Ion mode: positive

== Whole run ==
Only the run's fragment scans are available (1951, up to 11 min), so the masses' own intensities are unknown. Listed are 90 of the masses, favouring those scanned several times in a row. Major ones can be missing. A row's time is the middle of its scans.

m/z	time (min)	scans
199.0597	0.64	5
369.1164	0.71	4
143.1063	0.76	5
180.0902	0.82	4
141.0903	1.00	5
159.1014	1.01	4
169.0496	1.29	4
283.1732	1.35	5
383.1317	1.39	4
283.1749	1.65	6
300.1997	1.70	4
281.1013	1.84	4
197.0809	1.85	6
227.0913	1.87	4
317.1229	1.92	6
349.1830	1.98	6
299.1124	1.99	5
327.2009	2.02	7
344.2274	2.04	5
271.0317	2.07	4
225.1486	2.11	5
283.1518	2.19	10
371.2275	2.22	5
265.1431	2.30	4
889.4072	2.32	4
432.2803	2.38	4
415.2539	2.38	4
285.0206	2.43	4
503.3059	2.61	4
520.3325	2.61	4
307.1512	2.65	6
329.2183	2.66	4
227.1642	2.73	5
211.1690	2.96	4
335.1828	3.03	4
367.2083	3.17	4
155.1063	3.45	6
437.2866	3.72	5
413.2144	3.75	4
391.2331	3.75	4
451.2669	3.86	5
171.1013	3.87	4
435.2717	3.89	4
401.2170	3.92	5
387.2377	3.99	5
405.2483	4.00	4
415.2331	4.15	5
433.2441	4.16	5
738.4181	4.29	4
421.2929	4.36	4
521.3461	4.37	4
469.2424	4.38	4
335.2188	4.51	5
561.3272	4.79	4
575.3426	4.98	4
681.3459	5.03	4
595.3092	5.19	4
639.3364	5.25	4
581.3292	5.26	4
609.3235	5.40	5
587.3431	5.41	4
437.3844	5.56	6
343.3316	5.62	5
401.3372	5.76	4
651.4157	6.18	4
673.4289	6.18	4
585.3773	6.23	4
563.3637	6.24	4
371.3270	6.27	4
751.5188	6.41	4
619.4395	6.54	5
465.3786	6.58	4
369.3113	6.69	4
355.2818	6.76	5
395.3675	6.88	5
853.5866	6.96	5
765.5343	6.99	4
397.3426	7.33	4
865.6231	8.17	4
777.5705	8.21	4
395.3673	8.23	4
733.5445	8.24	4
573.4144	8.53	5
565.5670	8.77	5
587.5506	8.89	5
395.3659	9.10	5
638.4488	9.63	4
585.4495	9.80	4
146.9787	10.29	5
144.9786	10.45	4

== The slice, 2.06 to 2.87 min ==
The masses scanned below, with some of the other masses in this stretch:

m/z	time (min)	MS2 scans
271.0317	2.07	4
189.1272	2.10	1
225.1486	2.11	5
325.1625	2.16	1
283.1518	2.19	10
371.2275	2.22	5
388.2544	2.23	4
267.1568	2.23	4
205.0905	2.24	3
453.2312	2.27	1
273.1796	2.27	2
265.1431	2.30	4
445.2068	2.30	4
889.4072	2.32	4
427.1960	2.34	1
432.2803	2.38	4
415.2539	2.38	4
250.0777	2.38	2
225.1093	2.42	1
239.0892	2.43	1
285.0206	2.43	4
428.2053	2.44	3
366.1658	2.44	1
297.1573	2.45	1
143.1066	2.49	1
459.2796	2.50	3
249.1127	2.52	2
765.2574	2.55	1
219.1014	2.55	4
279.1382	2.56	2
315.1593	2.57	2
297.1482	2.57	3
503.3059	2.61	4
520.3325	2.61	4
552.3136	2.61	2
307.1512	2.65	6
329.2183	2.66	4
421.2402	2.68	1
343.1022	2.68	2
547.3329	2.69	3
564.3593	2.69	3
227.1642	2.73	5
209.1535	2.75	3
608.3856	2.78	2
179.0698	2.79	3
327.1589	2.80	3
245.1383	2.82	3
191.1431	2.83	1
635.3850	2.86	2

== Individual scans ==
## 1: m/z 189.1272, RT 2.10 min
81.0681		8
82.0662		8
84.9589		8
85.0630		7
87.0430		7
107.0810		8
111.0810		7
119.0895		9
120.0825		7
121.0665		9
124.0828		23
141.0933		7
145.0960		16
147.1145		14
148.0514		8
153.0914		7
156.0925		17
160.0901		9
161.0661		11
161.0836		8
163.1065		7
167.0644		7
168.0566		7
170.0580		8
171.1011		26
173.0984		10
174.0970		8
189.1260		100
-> Losses from the precursor: C6H6 to 111.0810. No formula scored well. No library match.

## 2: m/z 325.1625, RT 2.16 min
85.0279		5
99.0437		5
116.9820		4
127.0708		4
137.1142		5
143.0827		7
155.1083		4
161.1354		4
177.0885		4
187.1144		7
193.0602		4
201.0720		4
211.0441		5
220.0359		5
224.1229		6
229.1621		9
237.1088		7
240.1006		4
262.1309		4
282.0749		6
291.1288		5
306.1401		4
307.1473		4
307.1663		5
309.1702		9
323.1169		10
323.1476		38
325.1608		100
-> Best ion formula, uncertain: C15H26NaO6+. The call may need more than this one scan.

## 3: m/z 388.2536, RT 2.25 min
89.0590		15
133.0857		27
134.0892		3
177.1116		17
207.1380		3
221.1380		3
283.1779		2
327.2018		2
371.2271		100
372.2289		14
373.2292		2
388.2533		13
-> [M+NH4]+ of C16H34O9, probably Octaethylene glycol, OCCOCCOCCOCCOCCOCCOCCOCCO. Class: Organooxygen compounds.
Fragment ions: m/z 388.2533 C16H38NO9+ (precursor); m/z 371.2271 C16H35O9+ loss of NH3; m/z 177.1116 C8H17O4+ (piece *CCOCCOCCOCCO); m/z 133.0857 C6H13O3+ (piece *CCOCCOCCO); m/z 89.0590 C4H9O2+ (piece *CCOCCO)
Structure candidates for C16H34O9 [M+NH4]+, most likely first: Octaethylene glycol, OCCOCCOCCOCCOCCOCCOCCOCCO, p=0.89; other, p=0.11

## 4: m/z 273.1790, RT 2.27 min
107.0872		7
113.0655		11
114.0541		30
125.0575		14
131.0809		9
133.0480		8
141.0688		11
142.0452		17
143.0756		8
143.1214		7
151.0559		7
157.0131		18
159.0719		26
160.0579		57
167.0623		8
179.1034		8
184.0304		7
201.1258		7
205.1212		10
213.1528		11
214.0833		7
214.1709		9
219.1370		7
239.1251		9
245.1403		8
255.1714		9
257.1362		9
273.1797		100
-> Low-mass fragments fit 131.0809 C5H11N2O2+, 114.0541 C5H8NO2+. No formula scored well. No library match.

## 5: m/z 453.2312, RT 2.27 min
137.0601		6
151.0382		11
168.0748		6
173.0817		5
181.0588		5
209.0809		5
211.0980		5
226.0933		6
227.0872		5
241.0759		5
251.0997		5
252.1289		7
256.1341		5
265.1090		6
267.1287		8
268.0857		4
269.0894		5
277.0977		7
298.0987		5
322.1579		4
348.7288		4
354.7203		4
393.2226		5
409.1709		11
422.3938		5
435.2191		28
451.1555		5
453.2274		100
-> Losses from the precursor: H2O to 435.2191. Low-mass fragments fit 173.0817 C9H9N4+. No formula scored well. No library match.

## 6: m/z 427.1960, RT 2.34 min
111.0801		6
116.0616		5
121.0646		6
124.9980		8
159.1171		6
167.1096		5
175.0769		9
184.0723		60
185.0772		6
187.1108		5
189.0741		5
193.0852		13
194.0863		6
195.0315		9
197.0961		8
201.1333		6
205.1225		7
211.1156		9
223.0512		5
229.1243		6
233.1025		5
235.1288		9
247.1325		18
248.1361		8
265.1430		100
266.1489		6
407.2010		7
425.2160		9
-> Losses from the precursor: C6H10O5 to 265.1430, C6H12O6 to 247.1325. Low-mass fragments fit 159.1171 C12H15+, 121.0646 C8H9O+, 111.0801 C7H11O+. No formula scored well. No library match.

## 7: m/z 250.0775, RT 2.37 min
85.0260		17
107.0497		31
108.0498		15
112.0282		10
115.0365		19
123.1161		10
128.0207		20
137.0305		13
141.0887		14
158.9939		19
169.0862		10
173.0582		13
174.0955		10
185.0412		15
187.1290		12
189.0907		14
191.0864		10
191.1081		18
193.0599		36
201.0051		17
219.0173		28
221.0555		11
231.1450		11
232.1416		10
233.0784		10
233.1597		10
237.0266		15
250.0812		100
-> No formula scored well. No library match.

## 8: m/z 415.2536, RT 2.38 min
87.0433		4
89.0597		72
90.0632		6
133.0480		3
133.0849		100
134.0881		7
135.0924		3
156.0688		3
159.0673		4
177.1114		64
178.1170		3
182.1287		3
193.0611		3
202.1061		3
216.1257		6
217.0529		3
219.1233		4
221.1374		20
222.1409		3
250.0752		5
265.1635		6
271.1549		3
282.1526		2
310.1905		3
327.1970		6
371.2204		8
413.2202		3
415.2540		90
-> [M+H]+ of C18H38O10, probably Nonaethylene glycol, OCCOCCOCCOCCOCCOCCOCCOCCOCCO. Class: Organooxygen compounds.
Fragment ions: m/z 415.2540 C18H39O10+ (precursor); m/z 265.1635 C12H25O6+ (piece *CCOCCOCCOCCOCCOCCO); m/z 221.1374 C10H21O5+ (piece *CCOCCOCCOCCOCCO); m/z 177.1114 C8H17O4+ (piece *CCOCCOCCOCCO); m/z 133.0849 C6H13O3+ (piece *CCOCCOCCO); m/z 89.0597 C4H9O2+ (piece *CCOCCO)
Structure candidates for C18H38O10 [M+H]+, most likely first: Nonaethylene glycol, OCCOCCOCCOCCOCCOCCOCCOCCOCCO, p=0.83; other, p=0.17

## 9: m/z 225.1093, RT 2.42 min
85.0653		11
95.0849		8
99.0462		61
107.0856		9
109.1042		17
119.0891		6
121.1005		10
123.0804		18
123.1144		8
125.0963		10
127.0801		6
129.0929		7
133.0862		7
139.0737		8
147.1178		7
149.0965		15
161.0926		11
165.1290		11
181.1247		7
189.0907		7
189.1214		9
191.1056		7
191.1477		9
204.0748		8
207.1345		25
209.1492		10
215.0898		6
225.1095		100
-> Best ion formula, uncertain: C10H18NaO4+. A better scan would help confirm this.

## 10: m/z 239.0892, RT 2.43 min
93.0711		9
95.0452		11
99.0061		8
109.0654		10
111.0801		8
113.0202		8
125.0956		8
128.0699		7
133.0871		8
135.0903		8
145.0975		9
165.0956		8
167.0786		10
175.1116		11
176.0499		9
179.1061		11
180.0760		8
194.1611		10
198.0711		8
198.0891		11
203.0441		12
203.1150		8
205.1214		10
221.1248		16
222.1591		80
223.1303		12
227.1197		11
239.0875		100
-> Best ion formula, uncertain: C10H16NaO5+. A better scan would help confirm this. Some main peaks are unassigned, so the spectrum may be mixed.

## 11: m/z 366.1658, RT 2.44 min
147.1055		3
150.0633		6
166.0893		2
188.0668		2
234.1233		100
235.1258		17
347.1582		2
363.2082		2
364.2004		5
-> Losses from the precursor: C5H8O4 to 234.1233. Ranked ion formulas (unconfirmed): C17H24N3O6+, score 0.54. If right, neutral C17H23N3O6, [M+H]+. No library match.

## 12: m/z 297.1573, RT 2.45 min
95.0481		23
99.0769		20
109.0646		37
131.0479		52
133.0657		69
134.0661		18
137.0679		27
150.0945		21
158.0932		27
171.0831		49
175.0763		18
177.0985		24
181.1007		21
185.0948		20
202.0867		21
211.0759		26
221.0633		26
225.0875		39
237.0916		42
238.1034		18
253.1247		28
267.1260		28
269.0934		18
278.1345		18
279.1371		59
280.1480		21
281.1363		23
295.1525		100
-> Low-mass fragments fit 109.0646 C7H9O+. No formula scored well. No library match.

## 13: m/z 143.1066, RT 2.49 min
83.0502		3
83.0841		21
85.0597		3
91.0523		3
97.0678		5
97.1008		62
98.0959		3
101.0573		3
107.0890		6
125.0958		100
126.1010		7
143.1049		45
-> Likely formula C8H14O2 ([M+H]+, ion C8H15O2+). A better scan would help confirm this.
Fragment ions: m/z 143.1049 C8H15O2+ (precursor); m/z 125.0958 C8H13O+ loss of H2O; m/z 97.1008 C7H13+ loss of CH2O2
Structure candidates for C8H14O2 [M+H]+, most likely first: gamma-Octanolactone, CCCCC1CCC(=O)O1, p=0.09; 3,6-Octanedione, CCC(=O)CCC(=O)CC, p=0.04; 6-methylheptane-2,5-dione, CC(=O)CCC(=O)C(C)C, p=0.03; 3-methylheptane-2,6-dione, CC(=O)CCC(C)C(C)=O, p=0.03; 2,5-Octanedione, CCCC(=O)CCC(C)=O, p=0.03; other, p=0.78

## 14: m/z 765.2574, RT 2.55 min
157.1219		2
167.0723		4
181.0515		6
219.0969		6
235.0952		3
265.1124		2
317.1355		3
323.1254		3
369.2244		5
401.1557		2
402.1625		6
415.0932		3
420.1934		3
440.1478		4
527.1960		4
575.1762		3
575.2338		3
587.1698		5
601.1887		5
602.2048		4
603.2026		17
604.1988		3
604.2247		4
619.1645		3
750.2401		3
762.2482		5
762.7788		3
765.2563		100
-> Tentatively Eleutheroside E, COc1cc(C2OCC3C(c4cc(OC)c(OC5OC(CO)C(O)C(O)C5O)c(OC)c4)OCC23)cc(OC)c1OC1OC(CO)C(O)C(O)C1O or a related isomer (C34H46O18, [M+Na]+).
Fragment ions: m/z 765.2563 C34H46NaO18+ (precursor); m/z 619.1645 C27H32NaO15+ loss of C7H14O3; m/z 604.1988 C26H36O16+•; m/z 603.2026 C28H36NaO13+ loss of C6H10O5; m/z 602.2048 C23H38O18+•; m/z 601.1887 C28H34NaO13+ loss of C6H12O5; m/z 587.1698 C27H32NaO13+ loss of C7H14O5; m/z 575.2338 C26H39O14+ loss of C8H7NaO4; m/z 527.1960 C21H35O15+; m/z 420.1934 C26H28O5+•; m/z 402.1625 C20H27NaO7+•; m/z 401.1557 C20H26NaO7+; m/z 369.2244 C18H34NaO6+; m/z 323.1254 C18H20NaO4+; m/z 317.1355 C16H22NaO5+; m/z 235.0952 C13H15O4+; m/z 157.1219 C9H17O2+

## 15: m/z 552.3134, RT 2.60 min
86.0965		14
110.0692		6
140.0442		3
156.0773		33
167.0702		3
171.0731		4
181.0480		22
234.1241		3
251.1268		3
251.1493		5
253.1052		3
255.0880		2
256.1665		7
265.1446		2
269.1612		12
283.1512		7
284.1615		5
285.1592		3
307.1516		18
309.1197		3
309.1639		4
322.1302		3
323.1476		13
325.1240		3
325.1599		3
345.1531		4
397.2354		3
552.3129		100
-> Best ion formula, uncertain: C25H42N7O7+.
Fragment ions: m/z 552.3129 C25H42N7O7+ (precursor); m/z 325.1599 C13H21N6O4+; m/z 325.1240 C12H17N6O5+; m/z 323.1476 C17H23O6+; m/z 309.1639 C12H25N2O7+; m/z 307.1516 C13H19N6O3+; m/z 285.1592 C17H21N2O2+; m/z 284.1615 C14H18N7+; m/z 283.1512 C11H19N6O3+; m/z 265.1446 C16H17N4+; m/z 255.0880 C13H11N4O2+; m/z 251.1268 C14H19O4+; m/z 181.0480 C7H7N3O3+•; m/z 167.0702 C9H11O3+; m/z 140.0442 C5H6N3O2+; m/z 86.0965 C5H12N+

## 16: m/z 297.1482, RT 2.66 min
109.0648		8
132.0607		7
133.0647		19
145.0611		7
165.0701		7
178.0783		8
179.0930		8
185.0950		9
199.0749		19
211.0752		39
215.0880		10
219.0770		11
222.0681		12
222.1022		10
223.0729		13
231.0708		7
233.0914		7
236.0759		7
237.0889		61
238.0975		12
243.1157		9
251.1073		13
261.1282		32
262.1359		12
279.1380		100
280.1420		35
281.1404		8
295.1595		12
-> The ion is C19H21O3+.

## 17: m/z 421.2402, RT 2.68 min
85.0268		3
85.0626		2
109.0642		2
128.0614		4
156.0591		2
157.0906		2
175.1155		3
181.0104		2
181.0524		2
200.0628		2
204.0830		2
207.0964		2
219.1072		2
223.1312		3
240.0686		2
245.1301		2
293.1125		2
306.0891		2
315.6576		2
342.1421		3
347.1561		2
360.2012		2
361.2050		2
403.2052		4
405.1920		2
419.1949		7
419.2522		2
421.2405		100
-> Best ion formula, uncertain: C18H38NaO9+. This ion alone may not settle the call.

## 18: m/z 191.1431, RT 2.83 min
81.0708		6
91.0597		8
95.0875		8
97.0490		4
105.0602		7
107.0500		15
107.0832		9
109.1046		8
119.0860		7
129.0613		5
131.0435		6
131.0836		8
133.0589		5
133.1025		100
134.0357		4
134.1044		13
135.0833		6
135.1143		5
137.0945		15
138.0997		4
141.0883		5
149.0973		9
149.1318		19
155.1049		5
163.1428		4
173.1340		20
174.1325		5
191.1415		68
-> The ion is C13H19O+. A better scan would help confirm this.

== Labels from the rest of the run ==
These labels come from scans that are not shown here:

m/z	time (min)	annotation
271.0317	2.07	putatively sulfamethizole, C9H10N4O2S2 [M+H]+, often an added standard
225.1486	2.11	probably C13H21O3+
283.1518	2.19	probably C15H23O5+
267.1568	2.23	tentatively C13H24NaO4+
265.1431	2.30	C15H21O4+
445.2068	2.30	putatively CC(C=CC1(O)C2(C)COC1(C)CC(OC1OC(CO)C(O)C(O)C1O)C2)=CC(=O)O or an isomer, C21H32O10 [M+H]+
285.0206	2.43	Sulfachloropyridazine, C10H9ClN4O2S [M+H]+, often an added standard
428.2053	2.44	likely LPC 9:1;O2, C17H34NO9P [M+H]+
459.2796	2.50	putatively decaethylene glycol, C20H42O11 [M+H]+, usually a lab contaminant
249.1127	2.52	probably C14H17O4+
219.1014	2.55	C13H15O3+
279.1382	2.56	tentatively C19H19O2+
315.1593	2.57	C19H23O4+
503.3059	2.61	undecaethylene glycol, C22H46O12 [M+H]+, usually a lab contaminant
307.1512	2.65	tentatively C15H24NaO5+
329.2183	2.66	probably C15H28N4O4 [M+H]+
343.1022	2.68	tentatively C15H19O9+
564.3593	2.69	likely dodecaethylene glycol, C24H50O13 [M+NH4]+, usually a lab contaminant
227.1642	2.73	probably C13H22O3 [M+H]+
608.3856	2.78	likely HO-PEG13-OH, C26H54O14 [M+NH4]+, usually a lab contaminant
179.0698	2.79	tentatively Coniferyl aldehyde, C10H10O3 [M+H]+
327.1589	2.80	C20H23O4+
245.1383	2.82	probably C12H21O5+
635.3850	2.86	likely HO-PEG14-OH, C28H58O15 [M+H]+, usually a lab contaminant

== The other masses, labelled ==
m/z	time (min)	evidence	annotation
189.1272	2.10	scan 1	unassigned
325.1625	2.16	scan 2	tentatively C15H26NaO6+
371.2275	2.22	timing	probably [M+H]+ of the molecule that gives 388.2544 (likely Octaethylene glycol), usually a lab contaminant
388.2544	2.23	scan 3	likely Octaethylene glycol, C16H34O9 [M+NH4]+, usually a lab contaminant
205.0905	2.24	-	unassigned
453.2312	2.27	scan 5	unassigned
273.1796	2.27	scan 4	unassigned
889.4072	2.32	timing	probably [2M+H]+ of the molecule that gives 445.2068 (C21H32O10)
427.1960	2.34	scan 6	unassigned
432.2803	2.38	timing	probably [M+NH4]+ of the molecule that gives 415.2539 (likely Nonaethylene glycol), usually a lab contaminant
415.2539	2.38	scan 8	likely Nonaethylene glycol, C18H38O10 [M+H]+, usually a lab contaminant
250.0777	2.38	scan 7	unassigned
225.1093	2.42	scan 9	tentatively C10H18NaO4+
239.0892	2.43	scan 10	tentatively C10H16NaO5+ (the spectrum may be mixed)
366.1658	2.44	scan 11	unassigned
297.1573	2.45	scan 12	unassigned
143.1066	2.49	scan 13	probably C8H14O2 [M+H]+
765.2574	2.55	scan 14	tentatively Eleutheroside E or an isomer, C34H46O18 [M+Na]+
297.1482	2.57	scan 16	probably C19H21O3+
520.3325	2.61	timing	probably [M+NH4]+ of the molecule that gives 503.3059 (undecaethylene glycol), usually a lab contaminant
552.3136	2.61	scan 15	tentatively C25H42N7O7+
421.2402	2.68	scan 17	tentatively C18H38NaO9+
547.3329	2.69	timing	probably [M+H]+ of the molecule that gives 564.3593 (likely dodecaethylene glycol), usually a lab contaminant
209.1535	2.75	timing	probably [M+H-H2O]+ of the molecule that gives 227.1642 (C13H22O3)
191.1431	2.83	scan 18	probably C13H19O+

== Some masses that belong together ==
- At 2.23 min, 2 masses probably come from one molecule, likely Octaethylene glycol (C16H34O9), usually a lab contaminant: 388.2544 [M+NH4]+ and 371.2275 [M+H]+.
- At 2.30 min, 2 masses probably come from one molecule, putatively CC(C=CC1(O)C2(C)COC1(C)CC(OC1OC(CO)C(O)C(O)C1O)C2)=CC(=O)O or an isomer (C21H32O10): 445.2068 [M+H]+ and 889.4072 [2M+H]+.
- At 2.38 min, 2 masses probably come from one molecule, likely Nonaethylene glycol (C18H38O10), usually a lab contaminant: 415.2539 [M+H]+ and 432.2803 [M+NH4]+.
- At 2.61 min, 2 masses probably come from one molecule, undecaethylene glycol (C22H46O12), usually a lab contaminant: 503.3059 [M+H]+ and 520.3325 [M+NH4]+.
- At 2.69 min, 2 masses probably come from one molecule, likely dodecaethylene glycol (C24H50O13), usually a lab contaminant: 564.3593 [M+NH4]+ and 547.3329 [M+H]+.
- At 2.73 min, 2 masses probably come from one molecule, C13H22O3: 227.1642 [M+H]+ and 209.1535 [M+H-H2O]+.